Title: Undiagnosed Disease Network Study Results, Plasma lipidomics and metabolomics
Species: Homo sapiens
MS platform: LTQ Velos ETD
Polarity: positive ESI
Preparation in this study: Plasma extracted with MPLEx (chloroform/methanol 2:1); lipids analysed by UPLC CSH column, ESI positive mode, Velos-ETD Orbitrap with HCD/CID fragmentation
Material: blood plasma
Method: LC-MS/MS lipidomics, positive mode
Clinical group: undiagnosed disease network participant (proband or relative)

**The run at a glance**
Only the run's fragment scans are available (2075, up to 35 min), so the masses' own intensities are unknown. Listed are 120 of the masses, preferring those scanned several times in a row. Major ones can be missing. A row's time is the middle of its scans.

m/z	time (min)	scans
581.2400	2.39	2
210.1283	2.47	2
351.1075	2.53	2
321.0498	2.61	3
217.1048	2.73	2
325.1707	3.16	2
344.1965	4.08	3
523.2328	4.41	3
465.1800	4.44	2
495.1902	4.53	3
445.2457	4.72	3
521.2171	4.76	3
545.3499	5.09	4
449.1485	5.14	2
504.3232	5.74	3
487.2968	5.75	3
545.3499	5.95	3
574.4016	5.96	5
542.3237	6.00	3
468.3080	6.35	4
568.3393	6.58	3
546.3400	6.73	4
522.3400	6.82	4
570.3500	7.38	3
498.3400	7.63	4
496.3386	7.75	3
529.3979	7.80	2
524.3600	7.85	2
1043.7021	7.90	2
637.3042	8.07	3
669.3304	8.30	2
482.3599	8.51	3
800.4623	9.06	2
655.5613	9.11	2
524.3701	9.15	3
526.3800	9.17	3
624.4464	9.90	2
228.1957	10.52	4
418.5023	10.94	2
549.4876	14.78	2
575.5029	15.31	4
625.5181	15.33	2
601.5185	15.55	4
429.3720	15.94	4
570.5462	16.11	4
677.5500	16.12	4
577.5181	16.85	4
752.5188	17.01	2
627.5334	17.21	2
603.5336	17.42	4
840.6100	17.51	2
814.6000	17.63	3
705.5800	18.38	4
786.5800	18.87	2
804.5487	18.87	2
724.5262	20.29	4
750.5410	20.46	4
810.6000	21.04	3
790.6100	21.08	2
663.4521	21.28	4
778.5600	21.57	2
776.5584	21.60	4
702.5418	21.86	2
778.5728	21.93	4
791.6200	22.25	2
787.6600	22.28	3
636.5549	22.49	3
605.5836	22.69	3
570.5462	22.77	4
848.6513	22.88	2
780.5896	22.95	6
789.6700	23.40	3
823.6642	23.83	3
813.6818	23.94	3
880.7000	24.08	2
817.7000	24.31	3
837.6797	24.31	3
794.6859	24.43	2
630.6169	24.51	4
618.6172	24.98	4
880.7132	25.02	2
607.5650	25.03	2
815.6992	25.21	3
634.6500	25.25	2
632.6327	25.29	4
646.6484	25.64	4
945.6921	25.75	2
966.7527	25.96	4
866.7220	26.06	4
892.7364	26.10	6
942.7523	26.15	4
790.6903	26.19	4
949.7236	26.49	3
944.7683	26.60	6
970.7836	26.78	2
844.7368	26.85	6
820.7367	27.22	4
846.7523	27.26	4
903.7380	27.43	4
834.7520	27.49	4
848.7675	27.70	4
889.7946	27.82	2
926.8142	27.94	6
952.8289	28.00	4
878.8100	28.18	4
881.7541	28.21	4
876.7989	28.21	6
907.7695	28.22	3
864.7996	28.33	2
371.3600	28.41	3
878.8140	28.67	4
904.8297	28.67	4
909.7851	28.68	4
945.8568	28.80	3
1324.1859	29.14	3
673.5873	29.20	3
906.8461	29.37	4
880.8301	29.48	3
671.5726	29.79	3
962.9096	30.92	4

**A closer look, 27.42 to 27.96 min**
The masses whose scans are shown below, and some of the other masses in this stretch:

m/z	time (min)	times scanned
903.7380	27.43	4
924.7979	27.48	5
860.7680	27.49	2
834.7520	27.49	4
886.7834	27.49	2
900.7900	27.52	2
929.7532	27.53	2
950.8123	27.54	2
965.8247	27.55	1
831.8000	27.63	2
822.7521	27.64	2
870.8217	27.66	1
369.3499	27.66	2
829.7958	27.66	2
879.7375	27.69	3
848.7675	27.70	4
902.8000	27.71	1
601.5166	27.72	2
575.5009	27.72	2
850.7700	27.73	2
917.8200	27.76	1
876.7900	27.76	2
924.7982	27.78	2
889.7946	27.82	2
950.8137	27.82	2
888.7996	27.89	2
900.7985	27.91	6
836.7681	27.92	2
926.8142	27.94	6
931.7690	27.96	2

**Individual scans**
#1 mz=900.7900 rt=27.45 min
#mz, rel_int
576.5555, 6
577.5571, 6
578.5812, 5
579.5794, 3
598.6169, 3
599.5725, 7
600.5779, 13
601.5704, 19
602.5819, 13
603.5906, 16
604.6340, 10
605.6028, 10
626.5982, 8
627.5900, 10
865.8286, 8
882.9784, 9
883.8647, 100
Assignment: Ion formula probably C57H104NO6+. The selected precursor is its M+2 isotope peak.

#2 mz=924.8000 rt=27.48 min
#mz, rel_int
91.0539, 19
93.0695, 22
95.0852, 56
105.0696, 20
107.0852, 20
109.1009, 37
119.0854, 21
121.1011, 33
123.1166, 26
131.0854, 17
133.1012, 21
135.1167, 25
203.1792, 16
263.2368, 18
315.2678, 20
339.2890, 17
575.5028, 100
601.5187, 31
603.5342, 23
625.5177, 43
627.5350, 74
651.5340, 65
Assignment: triacylglycerol; TG 56:6; C59H102O6; [M+NH4]+.
Assigned peaks:
m/z 91.0539 C7H7+
m/z 93.0695 C7H9+
m/z 95.0852 C7H11+
m/z 105.0696 C8H9+
m/z 107.0852 C8H11+
m/z 109.1009 C8H13+
m/z 119.0854 C9H11+
m/z 121.1011 C9H13+
m/z 123.1166 C9H15+
m/z 131.0854 C10H11+
m/z 133.1012 C10H13+
m/z 135.1167 C10H15+
m/z 203.1792 C15H23+
m/z 263.2368 C18H31O+
m/z 315.2678 C22H35O+
m/z 339.2890 C21H39O3+
m/z 575.5028 C37H67O4+
m/z 601.5187 C39H69O4+
m/z 603.5342 C39H71O4+
m/z 625.5177 C41H69O4+
m/z 627.5350 C41H71O4+
m/z 651.5340 C43H71O4+

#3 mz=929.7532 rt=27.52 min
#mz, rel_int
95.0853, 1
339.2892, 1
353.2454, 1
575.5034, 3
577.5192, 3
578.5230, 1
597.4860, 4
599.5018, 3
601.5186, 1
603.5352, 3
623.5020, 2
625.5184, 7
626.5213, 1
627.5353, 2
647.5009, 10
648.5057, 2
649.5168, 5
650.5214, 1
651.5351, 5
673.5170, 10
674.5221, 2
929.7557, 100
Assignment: Appears at about the same time as scan 2, and together they fit one molecule, C59H102O6, as [M+NH4]+ there and [M+Na]+ here. The ion is then C59H102NaO6+.
Assigned peaks:
m/z 95.0853 C7H11+
m/z 339.2892 C21H39O3+
m/z 353.2454 C22H34NaO2+
m/z 575.5034 C37H67O4+
m/z 577.5192 C37H69O4+
m/z 603.5352 C39H71O4+
m/z 627.5353 C41H71O4+
m/z 651.5351 C43H71O4+
m/z 673.5170 C43H70NaO4+
m/z 929.7557 C59H102NaO6+ precursor

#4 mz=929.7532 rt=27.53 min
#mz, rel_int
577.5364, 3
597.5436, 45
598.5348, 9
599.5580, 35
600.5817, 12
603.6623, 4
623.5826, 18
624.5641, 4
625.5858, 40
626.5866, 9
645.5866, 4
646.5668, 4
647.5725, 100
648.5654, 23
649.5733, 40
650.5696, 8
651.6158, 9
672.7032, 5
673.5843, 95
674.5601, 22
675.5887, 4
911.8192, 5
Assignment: Appears at about the same time as scan 2, and the two masses fit one molecule, C59H102O6, as [M+NH4]+ there and [M+Na]+ here. The ion is then C59H102NaO6+.
Assigned peaks:
m/z 597.5436 C37H73O5+
m/z 599.5580 C37H75O5+
m/z 647.5725 C43H76NaO2+

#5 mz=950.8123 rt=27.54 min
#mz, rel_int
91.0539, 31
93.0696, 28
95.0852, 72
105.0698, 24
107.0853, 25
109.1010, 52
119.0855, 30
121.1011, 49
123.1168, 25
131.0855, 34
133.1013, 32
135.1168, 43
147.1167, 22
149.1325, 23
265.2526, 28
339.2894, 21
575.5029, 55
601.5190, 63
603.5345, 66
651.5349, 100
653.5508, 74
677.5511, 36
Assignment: triacylglycerol; TG 58:7; C61H104O6; [M+NH4]+. Only the total of carbons and double bonds is known.
Assigned peaks:
m/z 91.0539 C7H7+
m/z 93.0696 C7H9+
m/z 95.0852 C7H11+
m/z 105.0698 C8H9+
m/z 107.0853 C8H11+
m/z 109.1010 C8H13+
m/z 119.0855 C9H11+
m/z 121.1011 C9H13+
m/z 123.1168 C9H15+
m/z 131.0855 C10H11+
m/z 133.1013 C10H13+
m/z 135.1168 C10H15+
m/z 147.1167 C11H15+
m/z 149.1325 C11H17+
m/z 265.2526 C18H33O+
m/z 339.2894 C21H39O3+
m/z 575.5029 C37H67O4+
m/z 601.5190 C39H69O4+
m/z 603.5345 C39H71O4+
m/z 651.5349 C43H71O4+
m/z 653.5508 C43H73O4+
m/z 677.5511 C45H73O4+

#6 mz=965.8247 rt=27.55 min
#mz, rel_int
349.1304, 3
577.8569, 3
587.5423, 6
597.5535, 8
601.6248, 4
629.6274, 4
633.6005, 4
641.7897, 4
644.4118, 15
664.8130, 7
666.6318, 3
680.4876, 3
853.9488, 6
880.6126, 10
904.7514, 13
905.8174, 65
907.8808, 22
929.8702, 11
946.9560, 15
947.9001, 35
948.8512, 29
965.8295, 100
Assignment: Ion formula probably C61H109N2O6+. This ion alone may not settle the call.

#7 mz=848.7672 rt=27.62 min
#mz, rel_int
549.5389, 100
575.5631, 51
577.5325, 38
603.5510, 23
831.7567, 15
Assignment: The ion is C53H102NO6+. Some main peaks are unassigned, so the spectrum may be mixed.

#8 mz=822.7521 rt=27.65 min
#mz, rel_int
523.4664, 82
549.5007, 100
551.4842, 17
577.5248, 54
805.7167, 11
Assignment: The ion is C51H100NO6+.

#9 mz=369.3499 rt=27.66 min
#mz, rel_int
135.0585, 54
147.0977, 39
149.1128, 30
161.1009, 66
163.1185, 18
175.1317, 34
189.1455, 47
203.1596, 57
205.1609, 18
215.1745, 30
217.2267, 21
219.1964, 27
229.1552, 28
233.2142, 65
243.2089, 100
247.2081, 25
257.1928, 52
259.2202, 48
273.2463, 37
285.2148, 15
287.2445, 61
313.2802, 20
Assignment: The ion is C27H45+. A better scan would help confirm this. Some main peaks are unassigned, so the spectrum may be mixed.

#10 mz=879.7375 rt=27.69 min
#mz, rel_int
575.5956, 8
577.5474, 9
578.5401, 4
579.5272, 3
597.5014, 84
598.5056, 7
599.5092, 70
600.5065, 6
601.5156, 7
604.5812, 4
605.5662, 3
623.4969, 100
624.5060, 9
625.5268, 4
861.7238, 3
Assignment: The ion is C55H100NaO6+. A better scan would help confirm this.

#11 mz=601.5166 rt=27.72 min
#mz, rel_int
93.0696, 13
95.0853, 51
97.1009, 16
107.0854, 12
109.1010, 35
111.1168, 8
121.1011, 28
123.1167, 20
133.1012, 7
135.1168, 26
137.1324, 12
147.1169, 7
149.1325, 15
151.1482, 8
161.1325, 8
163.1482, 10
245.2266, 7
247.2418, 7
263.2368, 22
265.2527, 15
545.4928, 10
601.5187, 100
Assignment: Likely formula C39H70O5 ([M+H-H2O]+, ion C39H69O4+).
Assigned peaks:
m/z 93.0696 C7H9+
m/z 95.0853 C7H11+
m/z 97.1009 C7H13+
m/z 107.0854 C8H11+
m/z 109.1010 C8H13+
m/z 111.1168 C8H15+
m/z 121.1011 C9H13+
m/z 123.1167 C9H15+
m/z 133.1012 C10H13+
m/z 135.1168 C10H15+
m/z 137.1324 C10H17+
m/z 147.1169 C11H15+
m/z 149.1325 C11H17+
m/z 151.1482 C11H19+
m/z 161.1325 C12H17+
m/z 163.1482 C12H19+
m/z 245.2266 C18H29+
m/z 247.2418 C18H31+
m/z 263.2368 C18H31O+
m/z 265.2527 C18H33O+
m/z 545.4928 C36H65O3+ loss of C3H4O
m/z 601.5187 C39H69O4+ precursor

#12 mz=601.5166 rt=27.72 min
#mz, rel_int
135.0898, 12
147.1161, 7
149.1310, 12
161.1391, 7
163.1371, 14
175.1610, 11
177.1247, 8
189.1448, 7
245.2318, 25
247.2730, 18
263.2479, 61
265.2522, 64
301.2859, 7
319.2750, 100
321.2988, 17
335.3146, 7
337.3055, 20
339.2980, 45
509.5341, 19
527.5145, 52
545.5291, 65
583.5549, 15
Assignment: Ion formula probably C39H69O4+.

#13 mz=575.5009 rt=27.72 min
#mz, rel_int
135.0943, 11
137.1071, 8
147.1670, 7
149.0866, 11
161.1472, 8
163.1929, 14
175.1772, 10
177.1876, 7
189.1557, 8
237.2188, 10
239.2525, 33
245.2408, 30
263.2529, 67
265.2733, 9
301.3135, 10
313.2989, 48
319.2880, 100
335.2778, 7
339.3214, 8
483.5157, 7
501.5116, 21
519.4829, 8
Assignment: The ion is C37H67O4+. A better scan would help confirm this. Some main peaks are unassigned, so the spectrum may be mixed.

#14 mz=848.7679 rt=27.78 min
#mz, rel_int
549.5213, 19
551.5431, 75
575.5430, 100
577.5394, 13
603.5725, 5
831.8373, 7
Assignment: The ion is C53H102NO6+. A better scan would help confirm this.

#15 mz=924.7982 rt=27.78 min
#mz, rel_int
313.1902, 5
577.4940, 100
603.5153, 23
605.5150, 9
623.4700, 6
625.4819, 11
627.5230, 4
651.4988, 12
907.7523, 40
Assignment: The ion is C59H106NO6+. A better scan would help confirm this.

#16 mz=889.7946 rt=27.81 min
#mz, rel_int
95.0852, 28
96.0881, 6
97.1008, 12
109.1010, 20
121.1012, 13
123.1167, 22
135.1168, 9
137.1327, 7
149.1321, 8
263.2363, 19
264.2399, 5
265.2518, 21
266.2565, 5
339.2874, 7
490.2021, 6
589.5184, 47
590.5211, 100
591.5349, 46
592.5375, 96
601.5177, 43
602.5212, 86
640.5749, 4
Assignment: The ion is C55H105N2O6+. This ion alone may not settle the call.
Assigned peaks:
m/z 95.0852 C7H11+
m/z 97.1008 C7H13+
m/z 109.1010 C8H13+
m/z 121.1012 C9H13+
m/z 123.1167 C9H15+
m/z 135.1168 C10H15+
m/z 137.1327 C10H17+
m/z 149.1321 C11H17+
m/z 263.2363 C18H31O+
m/z 265.2518 C18H33O+
m/z 589.5184 C38H69O4+
m/z 591.5349 C38H71O4+
m/z 601.5177 C39H69O4+

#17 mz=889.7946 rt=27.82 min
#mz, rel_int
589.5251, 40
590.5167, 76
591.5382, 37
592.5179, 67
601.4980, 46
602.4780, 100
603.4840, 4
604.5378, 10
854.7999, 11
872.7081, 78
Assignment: Ion formula probably C55H105N2O6+. This ion alone may not settle the call. Some main peaks are unassigned, so the spectrum may be mixed.

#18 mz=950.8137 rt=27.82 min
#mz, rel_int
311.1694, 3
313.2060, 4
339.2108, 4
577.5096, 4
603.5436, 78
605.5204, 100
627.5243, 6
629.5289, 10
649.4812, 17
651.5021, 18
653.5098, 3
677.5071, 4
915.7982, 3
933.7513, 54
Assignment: The ion is C61H108NO6+.

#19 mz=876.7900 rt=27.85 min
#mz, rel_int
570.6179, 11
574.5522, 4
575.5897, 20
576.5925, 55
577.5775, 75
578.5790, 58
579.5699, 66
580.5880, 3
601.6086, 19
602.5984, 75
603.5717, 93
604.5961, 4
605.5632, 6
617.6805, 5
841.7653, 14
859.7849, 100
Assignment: Ion formula probably C55H104NO6+. The selected precursor is its M+2 isotope peak.

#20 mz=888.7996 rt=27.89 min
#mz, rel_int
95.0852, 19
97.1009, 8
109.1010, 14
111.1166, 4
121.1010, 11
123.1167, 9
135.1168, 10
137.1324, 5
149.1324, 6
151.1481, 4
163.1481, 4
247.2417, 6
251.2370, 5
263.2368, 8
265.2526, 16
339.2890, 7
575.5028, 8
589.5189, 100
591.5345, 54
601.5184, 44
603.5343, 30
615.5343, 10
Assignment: [M+NH4]+ of TG 53:3, C56H102O6 (rule-based lipid annotation). Only the total of carbons and double bonds is known.
Assigned peaks:
m/z 95.0852 C7H11+
m/z 97.1009 C7H13+
m/z 109.1010 C8H13+
m/z 111.1166 C8H15+
m/z 121.1010 C9H13+
m/z 123.1167 C9H15+
m/z 135.1168 C10H15+
m/z 137.1324 C10H17+
m/z 149.1324 C11H17+
m/z 247.2417 C18H31+
m/z 251.2370 C17H31O+
m/z 263.2368 C18H31O+
m/z 265.2526 C18H33O+
m/z 339.2890 C21H39O3+
m/z 575.5028 C37H67O4+
m/z 589.5189 C38H69O4+
m/z 591.5345 C38H71O4+
m/z 601.5184 C39H69O4+
m/z 603.5343 C39H71O4+
m/z 615.5343 C40H71O4+

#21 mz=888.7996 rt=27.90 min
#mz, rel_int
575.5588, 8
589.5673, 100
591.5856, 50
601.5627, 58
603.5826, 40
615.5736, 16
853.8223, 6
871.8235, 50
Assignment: The ion is C56H106NO6+. A better scan would help confirm this.

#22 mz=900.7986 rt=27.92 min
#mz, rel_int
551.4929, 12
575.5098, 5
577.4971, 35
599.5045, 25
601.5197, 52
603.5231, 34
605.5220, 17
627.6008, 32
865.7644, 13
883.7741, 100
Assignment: The ion is C57H106NO6+.
Assigned peaks:
m/z 599.5045 C39H67O4+
m/z 601.5197 C39H69O4+
m/z 603.5231 C38H69NO4+•
m/z 865.7644 C57H101O5+ loss of H2O + NH3
m/z 883.7741 C57H103O6+ loss of NH3

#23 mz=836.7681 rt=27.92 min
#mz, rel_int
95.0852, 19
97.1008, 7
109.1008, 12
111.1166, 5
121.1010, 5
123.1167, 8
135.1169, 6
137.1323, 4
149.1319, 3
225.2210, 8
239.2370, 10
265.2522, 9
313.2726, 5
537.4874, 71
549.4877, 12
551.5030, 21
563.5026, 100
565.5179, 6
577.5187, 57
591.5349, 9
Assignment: Level 3: TG 49:1 | C52H98O6 | [M+NH4]+.
Assigned peaks:
m/z 95.0852 C7H11+
m/z 97.1008 C7H13+
m/z 109.1008 C8H13+
m/z 111.1166 C8H15+
m/z 121.1010 C9H13+
m/z 123.1167 C9H15+
m/z 135.1169 C10H15+
m/z 137.1323 C10H17+
m/z 225.2210 C15H29O+
m/z 239.2370 C16H31O+
m/z 265.2522 C18H33O+
m/z 313.2726 C19H37O3+
m/z 537.4874 C34H65O4+
m/z 549.4877 C35H65O4+
m/z 551.5030 C35H67O4+
m/z 563.5026 C36H67O4+
m/z 565.5179 C36H69O4+
m/z 577.5187 C37H69O4+
m/z 591.5349 C38H71O4+

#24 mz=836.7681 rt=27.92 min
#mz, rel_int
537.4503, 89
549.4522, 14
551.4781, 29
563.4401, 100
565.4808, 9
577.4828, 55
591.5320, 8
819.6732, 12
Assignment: The ion is C52H102NO6+. A better scan would help confirm this. Some main peaks are unassigned, so the spectrum may be mixed.

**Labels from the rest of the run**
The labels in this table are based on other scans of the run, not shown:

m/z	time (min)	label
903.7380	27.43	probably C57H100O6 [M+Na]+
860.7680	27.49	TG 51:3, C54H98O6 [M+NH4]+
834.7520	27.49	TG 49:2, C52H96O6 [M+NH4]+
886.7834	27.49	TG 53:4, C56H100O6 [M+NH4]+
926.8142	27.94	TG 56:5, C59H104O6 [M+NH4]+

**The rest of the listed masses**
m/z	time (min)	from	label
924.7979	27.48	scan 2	TG 56:6, C59H102O6 [M+NH4]+
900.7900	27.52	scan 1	perhaps an isotope peak of C57H104NO6+
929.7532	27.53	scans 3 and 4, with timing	probably [M+Na]+ of the molecule that gives 924.7979 (TG 56:6)
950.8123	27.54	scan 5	TG 58:7, C61H104O6 [M+NH4]+
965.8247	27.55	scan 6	tentatively C61H109N2O6+
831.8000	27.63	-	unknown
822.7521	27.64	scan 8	probably C51H100NO6+
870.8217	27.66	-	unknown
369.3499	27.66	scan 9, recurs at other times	probably C27H45+ (the spectrum may be mixed) (perhaps background, or a peak's tail)
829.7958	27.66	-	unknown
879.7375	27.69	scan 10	probably C55H100NaO6+
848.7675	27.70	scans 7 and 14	probably C53H102NO6+ (the spectrum may be mixed)
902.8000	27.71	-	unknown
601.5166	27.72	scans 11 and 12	probably C39H70O5 [M+H-H2O]+
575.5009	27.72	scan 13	probably C37H67O4+ (the spectrum may be mixed)
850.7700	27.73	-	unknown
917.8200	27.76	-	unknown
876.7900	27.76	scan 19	perhaps an isotope peak of C55H104NO6+
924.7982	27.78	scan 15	probably C59H106NO6+
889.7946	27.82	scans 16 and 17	probably C55H105N2O6+
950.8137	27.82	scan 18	probably C61H108NO6+
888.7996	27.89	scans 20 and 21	TG 53:3, C56H102O6 [M+NH4]+
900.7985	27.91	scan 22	C57H106NO6+
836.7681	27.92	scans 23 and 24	TG 49:1, C52H98O6 [M+NH4]+
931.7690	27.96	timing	probably [M+Na]+ of the molecule that gives 926.8142 (TG 56:5)

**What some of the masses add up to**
- At 27.48 min, 2 masses probably come from one molecule, TG 56:6 (C59H102O6): 924.7979 [M+NH4]+ and 929.7532 [M+Na]+.
- At 27.94 min, 2 masses probably come from one molecule, TG 56:5 (C59H104O6): 926.8142 [M+NH4]+ and 931.7690 [M+Na]+.